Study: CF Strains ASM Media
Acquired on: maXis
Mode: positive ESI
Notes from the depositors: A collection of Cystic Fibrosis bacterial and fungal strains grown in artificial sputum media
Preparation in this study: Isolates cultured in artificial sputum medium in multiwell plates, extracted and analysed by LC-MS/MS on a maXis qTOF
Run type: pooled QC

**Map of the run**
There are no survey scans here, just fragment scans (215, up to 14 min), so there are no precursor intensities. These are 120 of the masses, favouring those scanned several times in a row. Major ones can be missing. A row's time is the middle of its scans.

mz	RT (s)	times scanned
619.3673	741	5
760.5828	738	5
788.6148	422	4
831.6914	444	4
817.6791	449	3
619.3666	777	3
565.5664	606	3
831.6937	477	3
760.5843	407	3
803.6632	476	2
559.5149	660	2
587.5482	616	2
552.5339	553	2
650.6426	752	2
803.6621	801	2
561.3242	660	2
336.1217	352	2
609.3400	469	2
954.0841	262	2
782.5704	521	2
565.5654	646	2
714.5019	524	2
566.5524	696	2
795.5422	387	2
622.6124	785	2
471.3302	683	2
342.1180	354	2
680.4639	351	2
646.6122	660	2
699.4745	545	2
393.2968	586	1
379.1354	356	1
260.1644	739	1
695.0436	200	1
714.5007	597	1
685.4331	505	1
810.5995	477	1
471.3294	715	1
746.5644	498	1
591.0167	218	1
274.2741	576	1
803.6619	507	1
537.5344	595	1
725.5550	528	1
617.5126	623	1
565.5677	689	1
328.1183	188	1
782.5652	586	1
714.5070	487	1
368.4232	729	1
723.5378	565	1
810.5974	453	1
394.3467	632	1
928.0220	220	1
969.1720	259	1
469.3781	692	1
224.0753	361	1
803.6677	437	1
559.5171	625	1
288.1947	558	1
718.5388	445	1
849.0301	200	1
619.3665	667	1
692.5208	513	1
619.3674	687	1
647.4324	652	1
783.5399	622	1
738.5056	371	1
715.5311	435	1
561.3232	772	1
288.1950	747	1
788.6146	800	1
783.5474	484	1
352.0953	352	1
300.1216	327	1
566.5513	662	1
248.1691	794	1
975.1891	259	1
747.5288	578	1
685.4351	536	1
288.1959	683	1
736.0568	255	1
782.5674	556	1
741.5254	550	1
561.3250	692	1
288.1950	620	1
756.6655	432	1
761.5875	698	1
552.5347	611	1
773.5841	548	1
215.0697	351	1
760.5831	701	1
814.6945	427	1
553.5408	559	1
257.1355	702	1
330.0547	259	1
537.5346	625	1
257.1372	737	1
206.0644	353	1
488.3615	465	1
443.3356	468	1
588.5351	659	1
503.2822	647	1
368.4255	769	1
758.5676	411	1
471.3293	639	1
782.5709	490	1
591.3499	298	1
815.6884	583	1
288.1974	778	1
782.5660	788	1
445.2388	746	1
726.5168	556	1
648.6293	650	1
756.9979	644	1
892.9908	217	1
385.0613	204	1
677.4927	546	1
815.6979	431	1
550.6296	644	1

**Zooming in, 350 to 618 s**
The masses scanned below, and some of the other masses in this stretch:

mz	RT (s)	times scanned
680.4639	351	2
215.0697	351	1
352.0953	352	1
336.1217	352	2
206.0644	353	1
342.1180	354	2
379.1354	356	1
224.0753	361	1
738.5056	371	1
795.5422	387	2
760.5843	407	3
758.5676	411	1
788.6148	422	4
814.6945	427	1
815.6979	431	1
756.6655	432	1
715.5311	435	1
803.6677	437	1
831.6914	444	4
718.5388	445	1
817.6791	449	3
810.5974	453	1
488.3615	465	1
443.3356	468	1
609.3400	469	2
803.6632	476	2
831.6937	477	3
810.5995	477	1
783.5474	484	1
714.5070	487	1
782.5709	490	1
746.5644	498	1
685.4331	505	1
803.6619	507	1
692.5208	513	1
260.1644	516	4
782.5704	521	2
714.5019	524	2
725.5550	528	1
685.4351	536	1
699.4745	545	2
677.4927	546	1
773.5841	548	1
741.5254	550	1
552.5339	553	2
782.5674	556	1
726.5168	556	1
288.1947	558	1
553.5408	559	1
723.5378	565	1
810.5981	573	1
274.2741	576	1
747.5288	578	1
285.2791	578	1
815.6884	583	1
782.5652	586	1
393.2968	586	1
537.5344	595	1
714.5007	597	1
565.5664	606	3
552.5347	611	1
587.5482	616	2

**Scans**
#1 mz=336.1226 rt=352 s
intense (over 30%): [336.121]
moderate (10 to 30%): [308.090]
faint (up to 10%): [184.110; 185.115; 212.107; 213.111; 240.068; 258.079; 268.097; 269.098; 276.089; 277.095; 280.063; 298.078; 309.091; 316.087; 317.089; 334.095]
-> Likely Coumarin 314, CCOC(=O)c1cc2cc3c4c(c2oc1=O)CCCN4CCC3 (C18H19NO4, [M+Na]+). Likely class: Coumarins and derivatives.
Peak assignments:
  m/z 184.110 C11H15NNa+
  m/z 212.107 C14H14NO+
  m/z 268.097 C16H14NO3+ (*C(=O)c1cc2cc3c4c(c2oc1=O)CCCN4CCC3)
  m/z 308.090 C16H15NNaO4+ loss of C2H4
  m/z 336.121 C18H19NNaO4+ precursor
Possible structures for C18H19NO4 [M+Na]+ (probability):
  0.87 Coumarin 314, CCOC(=O)c1cc2cc3c4c(c2oc1=O)CCCN4CCC3
  0.13 other

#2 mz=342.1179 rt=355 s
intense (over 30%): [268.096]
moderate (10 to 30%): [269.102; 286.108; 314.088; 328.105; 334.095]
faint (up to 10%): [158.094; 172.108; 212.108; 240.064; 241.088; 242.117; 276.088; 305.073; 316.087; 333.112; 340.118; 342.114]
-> Losses from the precursor: C2H4 to 314.088. Tentative formulas, best first: C15H20NO8+ 0.32.

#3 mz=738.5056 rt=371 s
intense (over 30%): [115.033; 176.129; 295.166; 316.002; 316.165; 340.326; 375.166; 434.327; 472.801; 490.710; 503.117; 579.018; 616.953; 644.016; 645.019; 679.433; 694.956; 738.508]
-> Tentative composition C41H73NO8P+. A better scan would help confirm this.

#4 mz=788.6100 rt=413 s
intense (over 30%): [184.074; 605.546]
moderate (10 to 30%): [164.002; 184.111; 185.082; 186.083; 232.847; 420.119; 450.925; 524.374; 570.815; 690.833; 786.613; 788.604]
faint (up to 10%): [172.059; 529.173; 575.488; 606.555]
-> Tentatively the lipid PC 36:1 (C44H86NO8P, [M+H]+). A better scan would help confirm this.
Peak assignments:
  m/z 184.074 C5H15NO4P+
  m/z 185.082 C9H13O4+
  m/z 524.374 C26H55NO7P+
  m/z 606.555 C35H77NO4P+

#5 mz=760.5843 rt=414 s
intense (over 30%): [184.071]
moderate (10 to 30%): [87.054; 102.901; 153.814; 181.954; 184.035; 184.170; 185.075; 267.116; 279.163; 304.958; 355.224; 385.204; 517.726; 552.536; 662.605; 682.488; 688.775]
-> Ion formula C42H83NO8P+; adduct and structure open.

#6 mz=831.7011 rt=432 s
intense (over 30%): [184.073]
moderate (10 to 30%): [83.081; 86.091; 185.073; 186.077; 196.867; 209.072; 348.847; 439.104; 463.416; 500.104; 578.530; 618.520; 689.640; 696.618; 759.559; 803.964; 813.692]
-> Tentative composition C47H96N2O7P+.
Peak assignments:
  m/z 184.073 C5H15NO4P+
  m/z 463.416 C30H55O3+
  m/z 618.520 C35H73NO5P+

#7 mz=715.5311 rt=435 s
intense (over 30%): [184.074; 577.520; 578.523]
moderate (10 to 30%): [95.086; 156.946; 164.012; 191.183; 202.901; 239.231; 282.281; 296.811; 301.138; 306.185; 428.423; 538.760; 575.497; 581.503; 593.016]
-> Low-mass fragments fit 95.086 C7H11+.

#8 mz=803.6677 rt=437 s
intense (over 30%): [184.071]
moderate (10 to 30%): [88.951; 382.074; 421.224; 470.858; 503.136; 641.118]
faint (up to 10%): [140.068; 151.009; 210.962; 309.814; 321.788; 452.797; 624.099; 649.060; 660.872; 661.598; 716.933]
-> Tentative composition C45H92N2O7P+.

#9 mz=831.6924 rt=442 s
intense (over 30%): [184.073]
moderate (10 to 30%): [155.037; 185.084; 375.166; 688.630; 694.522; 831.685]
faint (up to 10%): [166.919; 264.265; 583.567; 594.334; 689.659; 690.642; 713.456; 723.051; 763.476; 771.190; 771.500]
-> Tentatively the lipid SM 42:1;O3 (C47H95N2O7P, [M+H]+).
Peak assignments:
  m/z 184.073 C5H15NO4P+
  m/z 690.642 C44H84NO4+

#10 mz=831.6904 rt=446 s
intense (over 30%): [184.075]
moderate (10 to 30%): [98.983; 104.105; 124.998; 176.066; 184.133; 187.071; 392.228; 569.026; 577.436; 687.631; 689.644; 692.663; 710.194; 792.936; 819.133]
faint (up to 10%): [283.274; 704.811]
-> Tentative composition C47H96N2O7P+.
Peak assignments:
  m/z 98.983 H4O4P+
  m/z 124.998 C4HN2O3+
  m/z 184.075 C12H10NO+
  m/z 184.133 C10H18NO2+
  m/z 187.071 C7H11N2O4+
  m/z 283.274 C17H35N2O+
  m/z 577.436 C30H62N2O6P+

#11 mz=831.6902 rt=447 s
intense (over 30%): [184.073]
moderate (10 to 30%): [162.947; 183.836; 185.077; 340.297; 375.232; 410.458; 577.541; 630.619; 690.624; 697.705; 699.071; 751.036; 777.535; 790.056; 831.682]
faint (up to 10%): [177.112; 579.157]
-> Tentatively the lipid SM 42:1;O3 (C47H95N2O7P, [M+H]+). A better scan would help confirm this.
Peak assignments:
  m/z 184.073 C5H15NO4P+
  m/z 577.541 C33H74N2O3P+
  m/z 630.619 C42H80NO2+

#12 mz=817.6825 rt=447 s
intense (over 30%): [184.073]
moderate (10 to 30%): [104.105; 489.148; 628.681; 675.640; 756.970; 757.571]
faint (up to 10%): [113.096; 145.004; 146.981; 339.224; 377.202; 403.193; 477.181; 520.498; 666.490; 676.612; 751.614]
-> Tentatively the lipid PC O-38:2 (C46H90NO7P, [M+NH4]+).
Peak assignments:
  m/z 113.096 C7H13O+
  m/z 145.004 C5H6O3P+
  m/z 184.073 C5H15NO4P+
  m/z 628.681 C44H86N+
  m/z 751.614 C44H84N2O5P+

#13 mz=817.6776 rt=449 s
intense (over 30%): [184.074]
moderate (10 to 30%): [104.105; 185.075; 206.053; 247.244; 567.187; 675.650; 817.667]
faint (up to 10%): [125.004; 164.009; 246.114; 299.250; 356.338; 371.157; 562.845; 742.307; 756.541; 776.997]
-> Ion C46H94N2O7P+, likely [M+NH4]+ of C46H90NO7P; structure open.
Peak assignments:
  m/z 184.074 C5H15NO4P+
  m/z 246.114 C14H16NO3+
  m/z 247.244 C18H31+
  m/z 675.650 C40H88N2O3P+

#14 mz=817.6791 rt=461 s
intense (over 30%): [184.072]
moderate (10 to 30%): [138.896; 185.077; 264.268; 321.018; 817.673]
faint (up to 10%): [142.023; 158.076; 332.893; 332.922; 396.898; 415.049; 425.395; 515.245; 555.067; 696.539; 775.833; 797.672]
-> Likely the lipid PC O-38:2 (C46H90NO7P, [M+NH4]+).
Peak assignments:
  m/z 184.072 C5H15NO4P+
  m/z 264.268 C18H34N+
  m/z 817.673 C46H94N2O7P+ precursor

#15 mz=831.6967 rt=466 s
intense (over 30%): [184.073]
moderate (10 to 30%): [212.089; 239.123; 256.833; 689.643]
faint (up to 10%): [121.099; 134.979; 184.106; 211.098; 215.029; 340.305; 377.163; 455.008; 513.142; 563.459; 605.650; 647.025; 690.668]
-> Likely the lipid SM 42:0;O4 (C47H97N2O8P, [M+H-H2O]+).
Peak assignments:
  m/z 184.073 C5H15NO4P+
  m/z 211.098 C11H15O4+

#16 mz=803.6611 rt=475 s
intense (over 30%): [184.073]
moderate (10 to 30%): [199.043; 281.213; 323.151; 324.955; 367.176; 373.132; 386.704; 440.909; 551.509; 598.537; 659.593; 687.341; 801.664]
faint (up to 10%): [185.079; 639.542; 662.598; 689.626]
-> Tentative composition C45H92N2O7P+.
Peak assignments:
  m/z 184.073 C5H15NO4P+

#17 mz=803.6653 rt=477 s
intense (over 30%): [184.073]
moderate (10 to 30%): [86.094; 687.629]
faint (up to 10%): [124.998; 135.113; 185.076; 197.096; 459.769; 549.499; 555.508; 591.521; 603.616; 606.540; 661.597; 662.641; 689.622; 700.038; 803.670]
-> Tentative composition C45H92N2O7P+.
Peak assignments:
  m/z 124.998 C4HN2O3+
  m/z 135.113 C5H15N2O2+
  m/z 184.073 C5H15NO4P+
  m/z 197.096 C14H13O+
  m/z 555.508 C33H67N2O4+
  m/z 603.616 C40H79N2O+
  m/z 662.641 C43H84NO3+
  m/z 803.670 C45H92N2O7P+ precursor

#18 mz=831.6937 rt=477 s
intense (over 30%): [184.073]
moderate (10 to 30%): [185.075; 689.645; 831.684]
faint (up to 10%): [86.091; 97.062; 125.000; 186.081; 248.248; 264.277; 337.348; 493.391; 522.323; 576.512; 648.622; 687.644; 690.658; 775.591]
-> Likely the lipid SM 42:1;O3 (C47H95N2O7P, [M+H]+).
Peak assignments:
  m/z 125.000 C2H6O4P+
  m/z 184.073 C5H15NO4P+
  m/z 337.348 C23H45O+
  m/z 576.512 C33H71NO4P+
  m/z 690.658 C41H89NO4P+

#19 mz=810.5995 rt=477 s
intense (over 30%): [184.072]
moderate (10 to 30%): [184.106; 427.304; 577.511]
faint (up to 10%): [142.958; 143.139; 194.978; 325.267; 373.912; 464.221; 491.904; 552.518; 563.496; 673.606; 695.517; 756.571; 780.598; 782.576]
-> Likely the lipid PC 38:4 (C46H84NO8P, [M+H]+).
Peak assignments:
  m/z 184.072 C5H15NO4P+
  m/z 552.518 C38H66NO+
  m/z 695.517 C44H72O4P+
  m/z 756.571 C46H79NO5P+ loss of 3 H2O
  m/z 782.576 C44H81NO8P+ loss of C2H4

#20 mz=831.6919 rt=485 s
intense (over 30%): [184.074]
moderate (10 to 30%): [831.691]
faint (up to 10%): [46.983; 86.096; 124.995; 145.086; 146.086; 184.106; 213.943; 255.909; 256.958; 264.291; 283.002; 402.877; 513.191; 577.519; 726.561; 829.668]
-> Tentative composition C47H96N2O7P+.
Peak assignments:
  m/z 86.096 C5H12N+
  m/z 145.086 C7H13O3+
  m/z 184.074 C5H15NO4P+
  m/z 831.691 C47H96N2O7P+ precursor

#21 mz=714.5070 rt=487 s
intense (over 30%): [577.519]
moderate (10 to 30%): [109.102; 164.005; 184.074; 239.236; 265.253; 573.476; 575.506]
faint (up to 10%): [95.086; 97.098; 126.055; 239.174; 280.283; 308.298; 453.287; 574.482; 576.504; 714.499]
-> Tentative composition C39H73NO8P+. Likely class: Glycerophospholipids.
Peak assignments:
  m/z 95.086 C7H11+
  m/z 109.102 C8H13+
  m/z 126.055 C6H8NO2+
  m/z 184.074 C5H15NO4P+
  m/z 239.236 C16H31O+
  m/z 265.253 C18H33O+
  m/z 574.482 C36H64NO4+
  m/z 575.506 C37H67O4+
  m/z 577.519 C37H69O4+
  m/z 714.499 C39H73NO8P+ precursor

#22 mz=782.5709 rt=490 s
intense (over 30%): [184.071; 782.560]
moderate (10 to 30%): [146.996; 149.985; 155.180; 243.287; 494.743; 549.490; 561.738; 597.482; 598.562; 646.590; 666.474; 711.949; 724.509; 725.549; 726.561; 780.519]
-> Tentative composition C44H81NO8P+.

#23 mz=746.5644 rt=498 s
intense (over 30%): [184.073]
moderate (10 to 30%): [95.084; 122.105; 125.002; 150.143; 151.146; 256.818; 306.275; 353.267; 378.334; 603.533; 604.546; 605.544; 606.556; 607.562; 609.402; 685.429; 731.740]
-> Tentative composition C41H81NO8P+.
Peak assignments:
  m/z 184.073 C5H15NO4P+
  m/z 353.267 C21H37O4+
  m/z 378.334 C24H44NO2+
  m/z 603.533 C39H71O4+
  m/z 604.546 C35H75NO4P+
  m/z 606.556 C35H77NO4P+

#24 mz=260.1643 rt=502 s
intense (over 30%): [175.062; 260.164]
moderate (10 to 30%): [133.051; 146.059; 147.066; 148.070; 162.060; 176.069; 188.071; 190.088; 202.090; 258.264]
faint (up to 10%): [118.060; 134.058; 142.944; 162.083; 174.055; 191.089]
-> Tentatively 2-heptyl-3-hydroxy-4(1H)-Quinolone, CCCCCCCc1nc2ccccc2c(O)c1O (C16H21NO2, [M+H]+). Likely class: Quinolines and derivatives.
Peak assignments:
  m/z 146.059 C9H8NO+
  m/z 174.055 C10H8NO2+ loss of C6H14
  m/z 188.071 C11H10NO2+ loss of C5H12
  m/z 190.088 C11H12NO2+ loss of C5H10
  m/z 260.164 C16H22NO2+ precursor
Possible structures for C16H21NO2 [M+H]+ (probability):
  0.57 2-heptyl-3-hydroxy-4(1H)-Quinolone, CCCCCCCc1nc2ccccc2c(O)c1O
  0.43 other

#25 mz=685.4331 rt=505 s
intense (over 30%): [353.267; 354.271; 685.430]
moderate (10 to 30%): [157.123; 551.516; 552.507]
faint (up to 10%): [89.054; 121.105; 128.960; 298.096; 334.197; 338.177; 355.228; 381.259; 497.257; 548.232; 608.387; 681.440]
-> Tentative composition C42H63NaO4P+. This ion alone may not settle the call.

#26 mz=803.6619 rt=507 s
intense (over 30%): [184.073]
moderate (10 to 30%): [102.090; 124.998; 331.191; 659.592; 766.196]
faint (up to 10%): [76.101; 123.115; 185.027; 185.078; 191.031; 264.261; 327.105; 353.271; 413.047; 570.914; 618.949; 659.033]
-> Tentative composition C45H92N2O7P+.
Peak assignments:
  m/z 102.090 C5H12NO+
  m/z 124.998 C4HN2O3+
  m/z 184.073 C5H15NO4P+

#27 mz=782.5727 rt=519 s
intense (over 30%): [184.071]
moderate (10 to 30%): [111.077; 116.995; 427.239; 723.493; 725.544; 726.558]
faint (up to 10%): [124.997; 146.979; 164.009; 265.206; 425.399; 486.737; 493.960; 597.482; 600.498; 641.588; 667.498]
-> Tentative composition C44H81NO8P+.

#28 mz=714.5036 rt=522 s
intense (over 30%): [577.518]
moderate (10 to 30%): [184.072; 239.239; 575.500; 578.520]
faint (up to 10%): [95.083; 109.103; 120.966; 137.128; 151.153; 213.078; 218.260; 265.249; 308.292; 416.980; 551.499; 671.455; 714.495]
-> Tentatively the lipid PS O-33:2 (C39H74NO9P, [M+H-H2O]+).
Peak assignments:
  m/z 239.239 C16H31O+
  m/z 577.518 C37H69O4+

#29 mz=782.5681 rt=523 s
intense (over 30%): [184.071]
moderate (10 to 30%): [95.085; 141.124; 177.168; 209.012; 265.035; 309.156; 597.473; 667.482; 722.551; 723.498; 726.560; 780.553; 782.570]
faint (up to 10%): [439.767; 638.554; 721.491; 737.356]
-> Tentative composition C44H81NO8P+.

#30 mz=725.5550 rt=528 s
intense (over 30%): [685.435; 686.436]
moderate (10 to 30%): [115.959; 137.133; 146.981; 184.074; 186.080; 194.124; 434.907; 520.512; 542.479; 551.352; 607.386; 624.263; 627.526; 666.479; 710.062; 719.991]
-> Losses from the precursor: C3H9N to 666.479. Low-mass fragments fit 137.133 C10H17+.

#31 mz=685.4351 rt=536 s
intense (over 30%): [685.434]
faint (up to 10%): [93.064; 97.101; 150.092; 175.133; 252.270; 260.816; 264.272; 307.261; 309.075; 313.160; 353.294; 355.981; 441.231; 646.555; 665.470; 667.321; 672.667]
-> Ion formula C42H63NaO4P+; adduct and structure open. This ion alone may not settle the call.

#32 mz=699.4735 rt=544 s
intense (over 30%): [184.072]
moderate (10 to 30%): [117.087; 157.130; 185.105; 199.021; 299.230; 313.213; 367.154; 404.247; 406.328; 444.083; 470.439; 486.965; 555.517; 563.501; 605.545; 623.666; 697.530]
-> Tentative composition C37H68N2O8P+. A better scan would help confirm this.

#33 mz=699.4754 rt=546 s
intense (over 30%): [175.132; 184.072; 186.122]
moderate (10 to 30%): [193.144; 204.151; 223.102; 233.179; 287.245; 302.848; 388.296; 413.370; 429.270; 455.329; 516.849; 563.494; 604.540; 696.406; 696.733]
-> Tentative composition C37H68N2O8P+. A better scan would help confirm this.

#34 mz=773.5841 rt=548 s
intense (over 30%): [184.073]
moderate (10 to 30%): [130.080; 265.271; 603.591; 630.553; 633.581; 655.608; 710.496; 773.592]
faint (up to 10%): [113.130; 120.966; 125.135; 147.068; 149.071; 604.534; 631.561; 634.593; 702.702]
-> Ion C42H82N2O8P+, likely [M+NH4]+ of C42H78NO8P; structure open. A better scan would help confirm this.
Peak assignments:
  m/z 149.071 C8H9N2O+
  m/z 184.073 C5H15NO4P+

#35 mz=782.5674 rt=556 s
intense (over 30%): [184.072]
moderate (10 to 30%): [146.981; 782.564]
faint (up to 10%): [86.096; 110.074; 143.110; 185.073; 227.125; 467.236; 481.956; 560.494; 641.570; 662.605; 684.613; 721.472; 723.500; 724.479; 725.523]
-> Likely the lipid PC 36:4 (C44H80NO8P, [M+H]+).
Peak assignments:
  m/z 86.096 C5H12N+
  m/z 184.072 C5H15NO4P+
  m/z 723.500 C41H72O8P+ loss of C3H9N
  m/z 782.564 C44H81NO8P+ precursor

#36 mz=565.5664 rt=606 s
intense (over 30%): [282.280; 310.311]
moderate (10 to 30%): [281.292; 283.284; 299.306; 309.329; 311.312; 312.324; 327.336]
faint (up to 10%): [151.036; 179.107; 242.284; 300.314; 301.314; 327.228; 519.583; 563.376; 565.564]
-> Likely N-[2-(hexadecanoylamino)ethyl]octadecanamide, CCCCCCCCCCCCCCCCCC(=O)NCCNC(=O)CCCCCCCCCCCCCCC or a close isomer (C36H72N2O2, [M+H]+). Likely class: Fatty Acyls.
Peak assignments:
  m/z 179.107 C11H15O2+
  m/z 242.284 C16H36N+
  m/z 282.280 C18H36NO+
  m/z 299.306 C18H39N2O+
  m/z 309.329 C20H41N2+
  m/z 310.311 C20H40NO+
  m/z 312.324 C20H42NO+
  m/z 327.336 C20H43N2O+
  m/z 565.564 C36H73N2O2+ precursor

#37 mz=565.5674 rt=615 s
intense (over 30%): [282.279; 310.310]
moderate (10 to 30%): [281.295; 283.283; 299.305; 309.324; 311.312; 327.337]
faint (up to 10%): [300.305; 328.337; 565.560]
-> Likely N-[2-(hexadecanoylamino)ethyl]octadecanamide, CCCCCCCCCCCCCCCCCC(=O)NCCNC(=O)CCCCCCCCCCCCCCC or a close isomer (C36H72N2O2, [M+H]+).
Peak assignments:
  m/z 281.295 C18H37N2+
  m/z 282.279 C18H36NO+
  m/z 299.305 C18H39N2O+
  m/z 309.324 C20H41N2+
  m/z 310.310 C20H40NO+
  m/z 327.337 C20H43N2O+
  m/z 565.560 C36H73N2O2+ precursor

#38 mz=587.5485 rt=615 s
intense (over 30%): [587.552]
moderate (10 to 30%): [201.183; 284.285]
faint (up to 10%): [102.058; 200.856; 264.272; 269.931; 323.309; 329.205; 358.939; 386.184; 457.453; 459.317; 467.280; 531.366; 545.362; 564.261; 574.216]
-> Tentative composition C36H72N2NaO2+. This ion alone may not settle the call.

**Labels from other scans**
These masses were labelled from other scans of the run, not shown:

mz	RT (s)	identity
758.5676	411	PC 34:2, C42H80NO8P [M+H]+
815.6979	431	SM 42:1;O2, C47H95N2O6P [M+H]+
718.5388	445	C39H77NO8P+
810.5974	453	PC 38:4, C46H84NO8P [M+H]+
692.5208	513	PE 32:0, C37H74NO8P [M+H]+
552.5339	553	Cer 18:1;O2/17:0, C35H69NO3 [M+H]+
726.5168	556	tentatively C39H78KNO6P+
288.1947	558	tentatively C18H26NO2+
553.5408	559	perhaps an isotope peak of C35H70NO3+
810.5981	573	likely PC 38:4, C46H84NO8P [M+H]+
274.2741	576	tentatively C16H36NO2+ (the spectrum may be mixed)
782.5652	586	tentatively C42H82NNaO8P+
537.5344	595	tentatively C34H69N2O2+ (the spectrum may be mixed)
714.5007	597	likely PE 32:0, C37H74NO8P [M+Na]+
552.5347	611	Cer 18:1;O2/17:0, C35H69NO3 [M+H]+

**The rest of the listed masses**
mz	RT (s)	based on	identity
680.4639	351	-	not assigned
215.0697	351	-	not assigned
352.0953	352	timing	probably [M+K]+ of the molecule that gives 336.1217 (likely Coumarin 314), usually a lab contaminant
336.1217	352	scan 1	likely Coumarin 314, C18H19NO4 [M+Na]+, usually a lab contaminant
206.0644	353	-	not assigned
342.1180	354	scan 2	not assigned
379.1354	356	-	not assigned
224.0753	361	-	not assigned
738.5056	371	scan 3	tentatively C41H73NO8P+
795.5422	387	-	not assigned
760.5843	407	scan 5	probably C42H83NO8P+
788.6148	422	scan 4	tentatively PC 36:1, C44H86NO8P [M+H]+
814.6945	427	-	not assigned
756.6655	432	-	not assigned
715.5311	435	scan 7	not assigned
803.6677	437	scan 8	tentatively C45H92N2O7P+
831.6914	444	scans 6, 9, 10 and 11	tentatively SM 42:1;O3, C47H95N2O7P [M+H]+
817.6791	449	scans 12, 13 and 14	likely PC O-38:2, C46H90NO7P [M+NH4]+
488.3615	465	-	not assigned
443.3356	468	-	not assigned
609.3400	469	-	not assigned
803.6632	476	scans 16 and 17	tentatively C45H92N2O7P+
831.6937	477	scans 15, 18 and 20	likely SM 42:0;O4, C47H97N2O8P [M+H-H2O]+
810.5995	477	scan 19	likely PC 38:4, C46H84NO8P [M+H]+
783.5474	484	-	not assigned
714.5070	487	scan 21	tentatively C39H73NO8P+
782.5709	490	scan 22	tentatively C44H81NO8P+
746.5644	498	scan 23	tentatively C41H81NO8P+
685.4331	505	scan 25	tentatively C42H63NaO4P+
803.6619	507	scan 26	tentatively C45H92N2O7P+
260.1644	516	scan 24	tentatively 2-heptyl-3-hydroxy-4(1H)-Quinolone, C16H21NO2 [M+H]+
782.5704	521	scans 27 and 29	tentatively C44H81NO8P+
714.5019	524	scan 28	tentatively PS O-33:2, C39H74NO9P [M+H-H2O]+
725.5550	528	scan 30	not assigned
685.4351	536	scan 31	probably C42H63NaO4P+
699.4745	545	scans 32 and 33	tentatively C37H68N2O8P+
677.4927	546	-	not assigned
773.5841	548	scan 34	probably C42H78NO8P [M+NH4]+
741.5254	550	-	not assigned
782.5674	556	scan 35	likely PC 36:4, C44H80NO8P [M+H]+
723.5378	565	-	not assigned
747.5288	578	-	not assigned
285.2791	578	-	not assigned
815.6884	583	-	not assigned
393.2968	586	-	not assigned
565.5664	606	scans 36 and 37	likely N-[2-(hexadecanoylamino)ethyl]octadecanamide or an isomer, C36H72N2O2 [M+H]+, usually a lab contaminant
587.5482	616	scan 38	tentatively C36H72N2NaO2+

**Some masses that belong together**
- At 352 s, 2 masses probably come from one molecule, likely Coumarin 314 (C18H19NO4), usually a lab contaminant: 336.1217 [M+Na]+ and 352.0953 [M+K]+.